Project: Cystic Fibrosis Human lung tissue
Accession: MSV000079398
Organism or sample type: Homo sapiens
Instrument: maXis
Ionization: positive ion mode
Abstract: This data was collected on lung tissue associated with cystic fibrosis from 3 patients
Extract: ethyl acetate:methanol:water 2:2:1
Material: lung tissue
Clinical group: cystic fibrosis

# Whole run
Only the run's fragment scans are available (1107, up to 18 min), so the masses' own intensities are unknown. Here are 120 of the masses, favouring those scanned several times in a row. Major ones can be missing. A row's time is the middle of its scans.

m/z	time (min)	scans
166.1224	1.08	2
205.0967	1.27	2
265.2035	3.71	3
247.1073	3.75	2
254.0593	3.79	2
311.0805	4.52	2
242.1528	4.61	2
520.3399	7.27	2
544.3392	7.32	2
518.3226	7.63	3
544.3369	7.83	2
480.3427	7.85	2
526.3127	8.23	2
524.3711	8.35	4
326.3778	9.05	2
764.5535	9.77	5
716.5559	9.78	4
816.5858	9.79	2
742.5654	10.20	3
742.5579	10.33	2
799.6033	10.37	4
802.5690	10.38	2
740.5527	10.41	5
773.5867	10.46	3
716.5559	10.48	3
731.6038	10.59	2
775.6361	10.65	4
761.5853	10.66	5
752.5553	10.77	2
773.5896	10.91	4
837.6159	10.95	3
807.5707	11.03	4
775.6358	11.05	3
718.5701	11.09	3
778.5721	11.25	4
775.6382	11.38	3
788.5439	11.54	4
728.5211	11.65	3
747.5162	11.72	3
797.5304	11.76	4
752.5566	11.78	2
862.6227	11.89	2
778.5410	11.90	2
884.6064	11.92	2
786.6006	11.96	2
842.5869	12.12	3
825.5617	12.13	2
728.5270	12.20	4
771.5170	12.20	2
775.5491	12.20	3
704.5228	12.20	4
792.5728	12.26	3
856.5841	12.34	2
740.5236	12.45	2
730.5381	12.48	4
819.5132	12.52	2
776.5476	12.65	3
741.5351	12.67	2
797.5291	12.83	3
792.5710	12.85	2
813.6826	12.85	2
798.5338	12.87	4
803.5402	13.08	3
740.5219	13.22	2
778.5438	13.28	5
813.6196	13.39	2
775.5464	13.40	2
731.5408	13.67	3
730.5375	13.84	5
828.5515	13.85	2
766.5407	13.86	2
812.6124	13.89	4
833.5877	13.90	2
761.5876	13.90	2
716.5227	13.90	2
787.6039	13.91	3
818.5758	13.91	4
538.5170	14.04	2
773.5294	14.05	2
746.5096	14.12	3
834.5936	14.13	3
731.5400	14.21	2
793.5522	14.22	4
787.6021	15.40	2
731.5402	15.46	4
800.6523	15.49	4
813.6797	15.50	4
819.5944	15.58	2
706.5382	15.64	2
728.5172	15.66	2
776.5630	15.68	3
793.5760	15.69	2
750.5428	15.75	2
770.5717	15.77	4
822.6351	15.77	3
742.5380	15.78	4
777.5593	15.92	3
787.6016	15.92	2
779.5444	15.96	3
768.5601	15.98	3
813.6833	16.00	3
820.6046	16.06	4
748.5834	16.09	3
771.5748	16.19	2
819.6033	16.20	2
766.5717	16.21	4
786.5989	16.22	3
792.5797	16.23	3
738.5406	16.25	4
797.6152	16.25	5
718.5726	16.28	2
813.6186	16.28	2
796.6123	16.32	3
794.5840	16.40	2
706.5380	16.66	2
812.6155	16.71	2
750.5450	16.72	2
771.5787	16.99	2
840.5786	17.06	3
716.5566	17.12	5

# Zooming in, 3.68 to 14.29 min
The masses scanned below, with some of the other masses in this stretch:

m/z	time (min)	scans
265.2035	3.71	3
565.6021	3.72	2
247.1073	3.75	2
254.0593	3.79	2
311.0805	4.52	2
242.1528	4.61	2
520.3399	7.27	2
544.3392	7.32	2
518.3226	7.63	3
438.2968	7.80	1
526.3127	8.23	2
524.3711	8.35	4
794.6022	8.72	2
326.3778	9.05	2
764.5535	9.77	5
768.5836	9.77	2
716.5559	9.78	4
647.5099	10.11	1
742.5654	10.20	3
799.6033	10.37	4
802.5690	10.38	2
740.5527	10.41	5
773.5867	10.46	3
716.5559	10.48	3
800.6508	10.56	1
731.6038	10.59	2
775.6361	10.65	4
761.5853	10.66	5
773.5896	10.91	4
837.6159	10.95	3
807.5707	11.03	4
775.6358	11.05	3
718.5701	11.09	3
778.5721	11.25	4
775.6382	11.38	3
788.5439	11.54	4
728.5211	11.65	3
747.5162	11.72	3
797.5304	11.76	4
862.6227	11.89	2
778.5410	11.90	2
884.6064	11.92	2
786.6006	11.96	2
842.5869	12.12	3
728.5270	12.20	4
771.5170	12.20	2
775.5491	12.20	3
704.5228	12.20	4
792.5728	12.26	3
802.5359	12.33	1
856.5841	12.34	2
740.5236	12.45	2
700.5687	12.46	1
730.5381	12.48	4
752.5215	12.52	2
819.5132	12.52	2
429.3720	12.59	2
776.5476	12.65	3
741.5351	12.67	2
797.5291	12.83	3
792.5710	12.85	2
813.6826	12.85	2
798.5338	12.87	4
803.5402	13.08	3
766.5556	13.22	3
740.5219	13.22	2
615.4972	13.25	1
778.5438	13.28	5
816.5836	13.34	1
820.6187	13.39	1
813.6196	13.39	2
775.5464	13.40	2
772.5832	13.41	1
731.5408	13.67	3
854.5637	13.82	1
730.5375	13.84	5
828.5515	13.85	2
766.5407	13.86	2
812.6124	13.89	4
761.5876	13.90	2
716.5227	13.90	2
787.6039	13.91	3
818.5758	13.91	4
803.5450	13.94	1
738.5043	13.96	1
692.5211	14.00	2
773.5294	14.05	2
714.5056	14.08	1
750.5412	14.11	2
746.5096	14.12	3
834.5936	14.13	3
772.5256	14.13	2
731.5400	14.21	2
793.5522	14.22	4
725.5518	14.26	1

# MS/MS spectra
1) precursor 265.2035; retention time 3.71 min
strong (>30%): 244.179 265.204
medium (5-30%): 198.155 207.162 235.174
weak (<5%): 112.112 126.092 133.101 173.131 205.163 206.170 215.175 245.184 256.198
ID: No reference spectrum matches. No formula scored well.

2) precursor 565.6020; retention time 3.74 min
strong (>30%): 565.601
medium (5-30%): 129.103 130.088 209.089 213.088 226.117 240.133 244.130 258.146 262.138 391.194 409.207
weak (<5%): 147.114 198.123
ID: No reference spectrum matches. No formula scored well.

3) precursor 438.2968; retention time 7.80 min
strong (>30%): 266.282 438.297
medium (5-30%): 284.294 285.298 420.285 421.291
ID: Ion formula C21H45NO6P+; adduct and structure open. A better scan would help confirm this.

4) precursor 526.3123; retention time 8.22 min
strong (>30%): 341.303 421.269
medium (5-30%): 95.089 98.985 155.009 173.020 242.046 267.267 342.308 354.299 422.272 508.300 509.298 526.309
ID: Probably LPS 18:0, C24H48NO9P, as [M+H]+.
Assigned peaks:
- 98.985 = H4O4P+
- 173.020 = C3H10O6P+
- 267.267 = C18H35O+
- 341.303 = C21H41O3+
- 354.299 = C21H40NO3+
- 421.269 = C21H42O6P+
- 508.300 = C24H47NO8P+ (loss of H2O)
- 526.309 = C24H49NO9P+ precursor

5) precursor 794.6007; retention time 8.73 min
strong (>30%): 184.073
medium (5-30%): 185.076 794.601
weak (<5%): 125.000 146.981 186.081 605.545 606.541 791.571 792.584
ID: Best ion formula, uncertain: C46H85NO7P+.

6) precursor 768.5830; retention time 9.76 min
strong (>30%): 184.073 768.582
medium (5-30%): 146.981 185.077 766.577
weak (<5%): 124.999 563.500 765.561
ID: Best ion formula, uncertain: C44H81NO7P+. The selected precursor is its M+2 isotope peak.

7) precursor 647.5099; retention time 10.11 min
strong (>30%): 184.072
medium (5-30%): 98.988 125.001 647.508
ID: Ion formula C35H72N2O6P+; adduct and structure open.

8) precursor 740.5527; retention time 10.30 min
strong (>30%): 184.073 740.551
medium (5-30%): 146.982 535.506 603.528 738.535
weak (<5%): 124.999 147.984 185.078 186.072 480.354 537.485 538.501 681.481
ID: Tentatively the lipid PC O-34:4 (C42H78NO7P, [M+H]+). A better scan would help confirm this.
Assigned peaks:
- 535.506 = C35H67O3+
- 537.485 = C34H65O4+
- 681.481 = C39H70O7P+ (loss of C3H9N)
- 740.551 = C42H79NO7P+ precursor

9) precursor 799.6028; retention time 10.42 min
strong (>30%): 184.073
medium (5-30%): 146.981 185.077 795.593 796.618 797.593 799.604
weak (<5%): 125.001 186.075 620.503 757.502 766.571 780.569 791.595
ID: Best ion formula, uncertain: C45H85NO8P+.

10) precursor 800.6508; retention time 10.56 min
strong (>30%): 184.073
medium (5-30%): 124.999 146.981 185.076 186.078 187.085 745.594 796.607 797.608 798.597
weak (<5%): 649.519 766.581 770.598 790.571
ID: Tentatively the lipid PC O-38:2 (C46H90NO7P, [M+H]+). This spectrum alone may not be enough to confirm it.
Assigned peaks:
- 649.519 = C36H74O7P+

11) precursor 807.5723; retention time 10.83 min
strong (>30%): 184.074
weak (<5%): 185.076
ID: Probably PC 38:6, C46H80NO8P, as [M+H]+. The selected precursor is its M+1 isotope peak.

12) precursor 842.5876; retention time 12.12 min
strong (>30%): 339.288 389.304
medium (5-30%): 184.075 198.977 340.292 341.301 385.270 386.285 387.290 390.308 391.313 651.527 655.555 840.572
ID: Best ion formula, uncertain: C46H85NO10P+.
Assigned peaks:
- 339.288 = C21H39O3+
- 385.270 = C18H42O6P+
- 386.285 = C28H36N+
- 387.290 = C25H39O3+
- 389.304 = C25H41O3+

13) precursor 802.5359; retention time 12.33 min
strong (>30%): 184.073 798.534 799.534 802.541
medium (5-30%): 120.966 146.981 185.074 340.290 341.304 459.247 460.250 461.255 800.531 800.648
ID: Ion formula C44H78NNaO8P+; adduct and structure open. Likely class: Glycerophospholipids. This ion alone may not settle the call.
Assigned peaks:
- 341.304 = C21H41O3+
- 802.541 = C44H78NNaO8P+ precursor

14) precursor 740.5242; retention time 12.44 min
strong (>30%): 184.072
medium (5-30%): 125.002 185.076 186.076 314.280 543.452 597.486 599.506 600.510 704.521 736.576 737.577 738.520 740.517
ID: Ion formula C41H75NO8P+; adduct and structure open. Likely class: Glycerophospholipids.
Assigned peaks:
- 599.506 = C39H67O4+
- 740.517 = C41H75NO8P+ precursor

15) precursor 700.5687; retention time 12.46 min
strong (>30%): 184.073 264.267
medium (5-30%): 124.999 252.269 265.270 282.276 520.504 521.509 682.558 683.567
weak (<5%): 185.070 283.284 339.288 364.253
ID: The fragments point to hexosylceramide: HexCer 18:1;O2/16:0, C40H77NO8, [M+H]+.
Assigned peaks:
- 252.269 = C17H34N+
- 264.267 = C18H34N+
- 339.288 = C21H39O3+
- 682.558 = C40H76NO7+ (loss of H2O)

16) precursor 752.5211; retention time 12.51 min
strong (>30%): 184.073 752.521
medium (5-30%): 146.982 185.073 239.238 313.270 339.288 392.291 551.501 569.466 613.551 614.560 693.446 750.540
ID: Ion formula C40H76NNaO8P+; adduct and structure open. This ion alone may not settle the call.
Assigned peaks:
- 239.238 = C16H31O+
- 613.551 = C39H74NaO3+
- 693.446 = C37H67NaO8P+ (loss of C3H9N)
- 752.521 = C40H76NNaO8P+ precursor

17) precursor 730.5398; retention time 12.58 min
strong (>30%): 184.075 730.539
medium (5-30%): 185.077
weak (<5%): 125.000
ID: [M+H]+ of PC 32:2, C40H76NO8P (rule-based lipid annotation). Only the total of carbons and double bonds is known.

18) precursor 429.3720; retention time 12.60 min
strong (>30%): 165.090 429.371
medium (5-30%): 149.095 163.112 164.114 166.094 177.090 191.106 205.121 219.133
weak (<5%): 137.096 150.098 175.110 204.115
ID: Ion formula C29H49O2+; adduct and structure open.
Assigned peaks:
- 137.096 = C9H13O+
- 149.095 = C10H13O+
- 163.112 = C11H15O+
- 165.090 = C10H13O2+
- 177.090 = C11H13O2+
- 191.106 = C12H15O2+
- 205.121 = C13H17O2+
- 429.371 = C29H49O2+ precursor
Chance of each structure for C29H48O2 [M+H]+:
- 26% Cc1c(C)c2c(c(C)c1O)CCC(C)(C=CCC(C)CCCC(C)CCCC(C)C)O2
- 74% other

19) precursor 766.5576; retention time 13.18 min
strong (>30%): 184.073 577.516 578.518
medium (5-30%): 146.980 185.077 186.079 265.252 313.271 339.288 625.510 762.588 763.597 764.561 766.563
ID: Ion formula C40H81NO10P+; adduct and structure open. Likely class: Glycerophospholipids.
Assigned peaks:
- 265.252 = C18H33O+
- 339.288 = C21H39O3+
- 577.516 = C37H69O4+

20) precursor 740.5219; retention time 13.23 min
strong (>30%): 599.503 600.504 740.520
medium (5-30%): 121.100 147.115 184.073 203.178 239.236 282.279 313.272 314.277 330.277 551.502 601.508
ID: Ion formula C41H75NO8P+; adduct and structure open. Likely class: Glycerophospholipids.
Assigned peaks:
- 121.100 = C9H13+
- 203.178 = C15H23+
- 239.236 = C16H31O+
- 282.279 = C18H36NO+
- 313.272 = C19H37O3+
- 551.502 = C35H67O4+
- 599.503 = C39H67O4+
- 740.520 = C41H75NO8P+ precursor

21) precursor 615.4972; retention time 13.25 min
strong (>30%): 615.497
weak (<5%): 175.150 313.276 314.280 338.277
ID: Best ion formula, uncertain: C37H68NaO5+. A better scan would help confirm this.

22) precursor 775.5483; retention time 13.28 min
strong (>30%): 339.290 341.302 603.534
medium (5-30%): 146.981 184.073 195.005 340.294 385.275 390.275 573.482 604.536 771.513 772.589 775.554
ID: Likely formula C42H79O10P ([M+H]+, ion C42H80O10P+). Likely class: Glycerophospholipids.
Assigned peaks:
- 195.005 = C5H8O6P+
- 339.290 = C21H39O3+
- 385.275 = C25H37O3+
- 390.275 = C24H38O4+•
- 603.534 = C39H71O4+
- 775.554 = C42H80O10P+ precursor

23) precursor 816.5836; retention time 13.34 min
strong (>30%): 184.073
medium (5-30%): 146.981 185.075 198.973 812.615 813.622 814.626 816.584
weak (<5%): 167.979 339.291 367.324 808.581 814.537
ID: Best ion formula, uncertain: C46H84NNaO7P+. This ion alone may not settle the call.
Assigned peaks:
- 339.291 = C21H39O3+
- 816.584 = C46H84NNaO7P+ precursor

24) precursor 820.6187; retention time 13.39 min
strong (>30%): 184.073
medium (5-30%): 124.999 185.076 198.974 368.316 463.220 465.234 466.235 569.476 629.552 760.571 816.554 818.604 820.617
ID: [M+H]+ of PC O-40:6, C48H86NO7P (rule-based lipid annotation).
Assigned peaks:
- 368.316 = C22H42NO3+
- 629.552 = C41H73O4+
- 820.617 = C48H87NO7P+ precursor

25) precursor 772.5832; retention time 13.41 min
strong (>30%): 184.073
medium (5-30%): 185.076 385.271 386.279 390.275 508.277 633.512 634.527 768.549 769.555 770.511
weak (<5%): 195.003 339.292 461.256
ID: Likely formula C43H82NO8P ([M+H]+, ion C43H83NO8P+).
Assigned peaks:
- 390.275 = C20H41NO4P+

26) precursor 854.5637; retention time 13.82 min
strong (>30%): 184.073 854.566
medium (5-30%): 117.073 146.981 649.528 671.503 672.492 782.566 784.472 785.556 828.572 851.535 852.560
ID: Ion formula C48H82NNaO8P+; adduct and structure open. Likely class: Glycerophospholipids. This ion alone may not settle the call.

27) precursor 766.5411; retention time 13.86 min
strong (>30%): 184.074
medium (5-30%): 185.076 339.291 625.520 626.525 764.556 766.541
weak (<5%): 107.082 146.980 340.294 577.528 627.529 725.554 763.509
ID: Ion formula C43H77NO8P+; adduct and structure open. Likely class: Glycerophospholipids.
Assigned peaks:
- 625.520 = C41H69O4+
- 766.541 = C43H77NO8P+ precursor

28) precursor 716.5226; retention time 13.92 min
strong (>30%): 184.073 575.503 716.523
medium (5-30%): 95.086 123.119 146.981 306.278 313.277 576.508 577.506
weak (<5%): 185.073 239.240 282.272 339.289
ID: Ion formula C39H75NO8P+; adduct and structure open.
Assigned peaks:
- 95.086 = C7H11+
- 306.278 = C20H36NO+
- 339.289 = C21H39O3+
- 575.503 = C37H67O4+
- 716.523 = C39H75NO8P+ precursor

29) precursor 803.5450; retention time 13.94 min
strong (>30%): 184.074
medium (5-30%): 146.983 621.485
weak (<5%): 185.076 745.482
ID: Best ion formula, uncertain: C46H77NO8P+. The selected precursor is its M+1 isotope peak.

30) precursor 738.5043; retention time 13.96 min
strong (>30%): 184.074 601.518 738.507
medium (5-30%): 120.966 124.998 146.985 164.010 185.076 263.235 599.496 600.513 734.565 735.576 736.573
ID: Best ion formula, uncertain: C39H74NNaO8P+. This ion alone may not settle the call.
Assigned peaks:
- 263.235 = C16H32NaO+
- 599.496 = C37H68NaO4+
- 601.518 = C37H70NaO4+
- 738.507 = C39H74NNaO8P+ precursor

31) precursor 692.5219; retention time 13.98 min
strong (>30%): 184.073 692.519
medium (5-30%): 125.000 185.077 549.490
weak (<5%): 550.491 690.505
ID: Level 3: PC 29:0 | C37H74NO8P | [M+H]+.
Assigned peaks:
- 549.490 = C35H65O4+
- 692.519 = C37H75NO8P+ precursor

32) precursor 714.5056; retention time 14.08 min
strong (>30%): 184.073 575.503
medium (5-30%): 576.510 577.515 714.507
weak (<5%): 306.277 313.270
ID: Appears at about the same time as scan 31, and the two masses fit one molecule, C37H74NO8P, as [M+H]+ there and [M+Na]+ here. So this ion is probably C37H74NNaO8P+.
Assigned peaks:
- 306.277 = C18H37NNaO+
- 576.510 = C33H71NO4P+
- 714.507 = C37H74NNaO8P+ precursor

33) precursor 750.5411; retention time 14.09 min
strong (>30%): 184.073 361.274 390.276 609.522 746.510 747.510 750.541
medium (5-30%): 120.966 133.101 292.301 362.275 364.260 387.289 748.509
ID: Ion formula C43H77NO7P+; adduct and structure open. Likely class: Glycerophospholipids.
Assigned peaks:
- 133.101 = C10H13+
- 292.301 = C20H38N+
- 361.274 = C23H37O3+
- 364.260 = C18H39NO4P+
- 387.289 = C25H39O3+
- 390.276 = C20H41NO4P+
- 750.541 = C43H77NO7P+ precursor

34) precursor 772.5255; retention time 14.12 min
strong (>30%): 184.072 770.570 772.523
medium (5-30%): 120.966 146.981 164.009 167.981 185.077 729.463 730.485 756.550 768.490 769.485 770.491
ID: Ion formula C43H76NNaO7P+; adduct and structure open. This ion alone may not settle the call.
Assigned peaks:
- 164.009 = C2H8NNaO4P+
- 772.523 = C43H76NNaO7P+ precursor

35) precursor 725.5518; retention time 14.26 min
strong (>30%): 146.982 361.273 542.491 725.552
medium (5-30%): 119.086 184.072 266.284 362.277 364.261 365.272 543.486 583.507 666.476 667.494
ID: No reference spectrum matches. No formula scored well. Mass differences fit C3H9N to 666.476.

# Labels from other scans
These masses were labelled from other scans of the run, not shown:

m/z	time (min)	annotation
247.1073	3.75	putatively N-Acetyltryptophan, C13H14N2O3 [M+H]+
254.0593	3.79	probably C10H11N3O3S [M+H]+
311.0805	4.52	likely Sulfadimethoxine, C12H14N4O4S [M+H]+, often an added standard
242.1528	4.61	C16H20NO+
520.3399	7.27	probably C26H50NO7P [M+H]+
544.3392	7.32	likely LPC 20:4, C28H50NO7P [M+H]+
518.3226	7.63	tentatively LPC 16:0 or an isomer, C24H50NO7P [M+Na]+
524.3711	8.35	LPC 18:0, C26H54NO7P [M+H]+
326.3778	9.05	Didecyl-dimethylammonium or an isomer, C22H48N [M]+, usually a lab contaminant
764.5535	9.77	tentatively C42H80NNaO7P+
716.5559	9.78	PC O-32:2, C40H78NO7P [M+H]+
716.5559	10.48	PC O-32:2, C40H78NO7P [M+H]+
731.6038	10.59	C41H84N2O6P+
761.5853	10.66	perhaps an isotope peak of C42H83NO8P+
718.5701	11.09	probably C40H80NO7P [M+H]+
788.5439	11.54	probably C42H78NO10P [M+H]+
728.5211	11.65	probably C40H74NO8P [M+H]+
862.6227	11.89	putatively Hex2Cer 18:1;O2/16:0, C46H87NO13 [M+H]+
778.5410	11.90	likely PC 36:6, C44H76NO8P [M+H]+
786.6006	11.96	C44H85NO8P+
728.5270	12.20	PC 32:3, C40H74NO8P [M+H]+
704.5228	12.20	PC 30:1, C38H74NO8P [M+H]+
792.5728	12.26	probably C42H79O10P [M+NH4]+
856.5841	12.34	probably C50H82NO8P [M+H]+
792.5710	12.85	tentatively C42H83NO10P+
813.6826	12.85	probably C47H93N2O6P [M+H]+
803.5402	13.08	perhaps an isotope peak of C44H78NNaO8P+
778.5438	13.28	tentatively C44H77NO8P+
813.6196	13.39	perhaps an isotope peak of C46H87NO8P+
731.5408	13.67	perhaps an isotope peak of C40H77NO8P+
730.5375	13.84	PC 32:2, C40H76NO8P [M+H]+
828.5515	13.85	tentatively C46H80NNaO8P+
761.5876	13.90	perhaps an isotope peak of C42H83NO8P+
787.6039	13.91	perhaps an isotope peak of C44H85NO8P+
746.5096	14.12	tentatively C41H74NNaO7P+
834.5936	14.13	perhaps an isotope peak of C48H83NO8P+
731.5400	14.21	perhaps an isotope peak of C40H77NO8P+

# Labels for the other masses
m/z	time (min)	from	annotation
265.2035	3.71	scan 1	unknown
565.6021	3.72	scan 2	unknown
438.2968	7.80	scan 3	probably C21H45NO6P+
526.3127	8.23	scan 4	likely LPS 18:0, C24H48NO9P [M+H]+
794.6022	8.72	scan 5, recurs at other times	tentatively C46H85NO7P+ (perhaps background, or a peak's tail)
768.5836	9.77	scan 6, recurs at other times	perhaps an isotope peak of C44H81NO7P+ (perhaps background, or a peak's tail)
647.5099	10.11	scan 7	probably C35H72N2O6P+
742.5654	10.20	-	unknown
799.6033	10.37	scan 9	perhaps an isotope peak of C45H85NO8P+
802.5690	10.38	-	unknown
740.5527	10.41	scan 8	tentatively PC O-34:4, C42H78NO7P [M+H]+
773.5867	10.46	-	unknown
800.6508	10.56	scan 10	tentatively PC O-38:2, C46H90NO7P [M+H]+
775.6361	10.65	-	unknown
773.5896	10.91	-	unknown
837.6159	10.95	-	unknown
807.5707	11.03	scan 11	perhaps an isotope peak of C46H81NO8P+
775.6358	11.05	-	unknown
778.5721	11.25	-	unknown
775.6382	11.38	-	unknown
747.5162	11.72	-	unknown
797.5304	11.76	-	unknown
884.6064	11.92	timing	probably [M+Na]+ of the molecule that gives 862.6227 (putatively Hex2Cer 18:1;O2/16:0)
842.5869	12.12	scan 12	tentatively C46H85NO10P+
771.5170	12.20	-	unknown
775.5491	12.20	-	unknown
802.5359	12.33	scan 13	probably C44H78NNaO8P+
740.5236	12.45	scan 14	C41H75NO8P+
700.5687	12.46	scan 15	HexCer 18:1;O2/16:0, C40H77NO8 [M+H]+
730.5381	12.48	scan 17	PC 32:2, C40H76NO8P [M+H]+
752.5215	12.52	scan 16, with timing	probably [M+Na]+ of the molecule that gives 730.5381 (PC 32:2)
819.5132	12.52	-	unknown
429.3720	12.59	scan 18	C29H49O2+
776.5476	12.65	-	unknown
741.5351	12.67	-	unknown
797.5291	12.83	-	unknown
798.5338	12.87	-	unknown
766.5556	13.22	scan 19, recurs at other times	C40H81NO10P+ (perhaps background, or a peak's tail)
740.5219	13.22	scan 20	C41H75NO8P+
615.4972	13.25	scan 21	tentatively C37H68NaO5+
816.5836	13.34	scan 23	tentatively C46H84NNaO7P+
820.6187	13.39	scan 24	PC O-40:6, C48H86NO7P [M+H]+
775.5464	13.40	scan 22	probably C42H79O10P [M+H]+
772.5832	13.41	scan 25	probably C43H82NO8P [M+H]+
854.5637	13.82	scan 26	probably C48H82NNaO8P+
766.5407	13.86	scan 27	C43H77NO8P+
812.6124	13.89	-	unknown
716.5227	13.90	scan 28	C39H75NO8P+
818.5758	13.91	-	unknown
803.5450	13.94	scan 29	perhaps an isotope peak of C46H77NO8P+
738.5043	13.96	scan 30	tentatively C39H74NNaO8P+
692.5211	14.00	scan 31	PC 29:0, C37H74NO8P [M+H]+
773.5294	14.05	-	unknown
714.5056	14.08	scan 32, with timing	probably [M+Na]+ of the molecule that gives 692.5211 (PC 29:0)
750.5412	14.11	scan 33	C43H77NO7P+
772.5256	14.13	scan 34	probably C43H76NNaO7P+
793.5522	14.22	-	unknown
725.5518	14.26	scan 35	unknown

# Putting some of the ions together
- At 11.89 min, 2 masses probably come from one molecule, putatively Hex2Cer 18:1;O2/16:0 (C46H87NO13): 862.6227 [M+H]+ and 884.6064 [M+Na]+.
- At 12.48 min, 2 masses probably come from one molecule, PC 32:2 (C40H76NO8P): 730.5381 [M+H]+ and 752.5215 [M+Na]+.
- At 14.00 min, 2 masses probably come from one molecule, PC 29:0 (C37H74NO8P): 692.5211 [M+H]+ and 714.5056 [M+Na]+.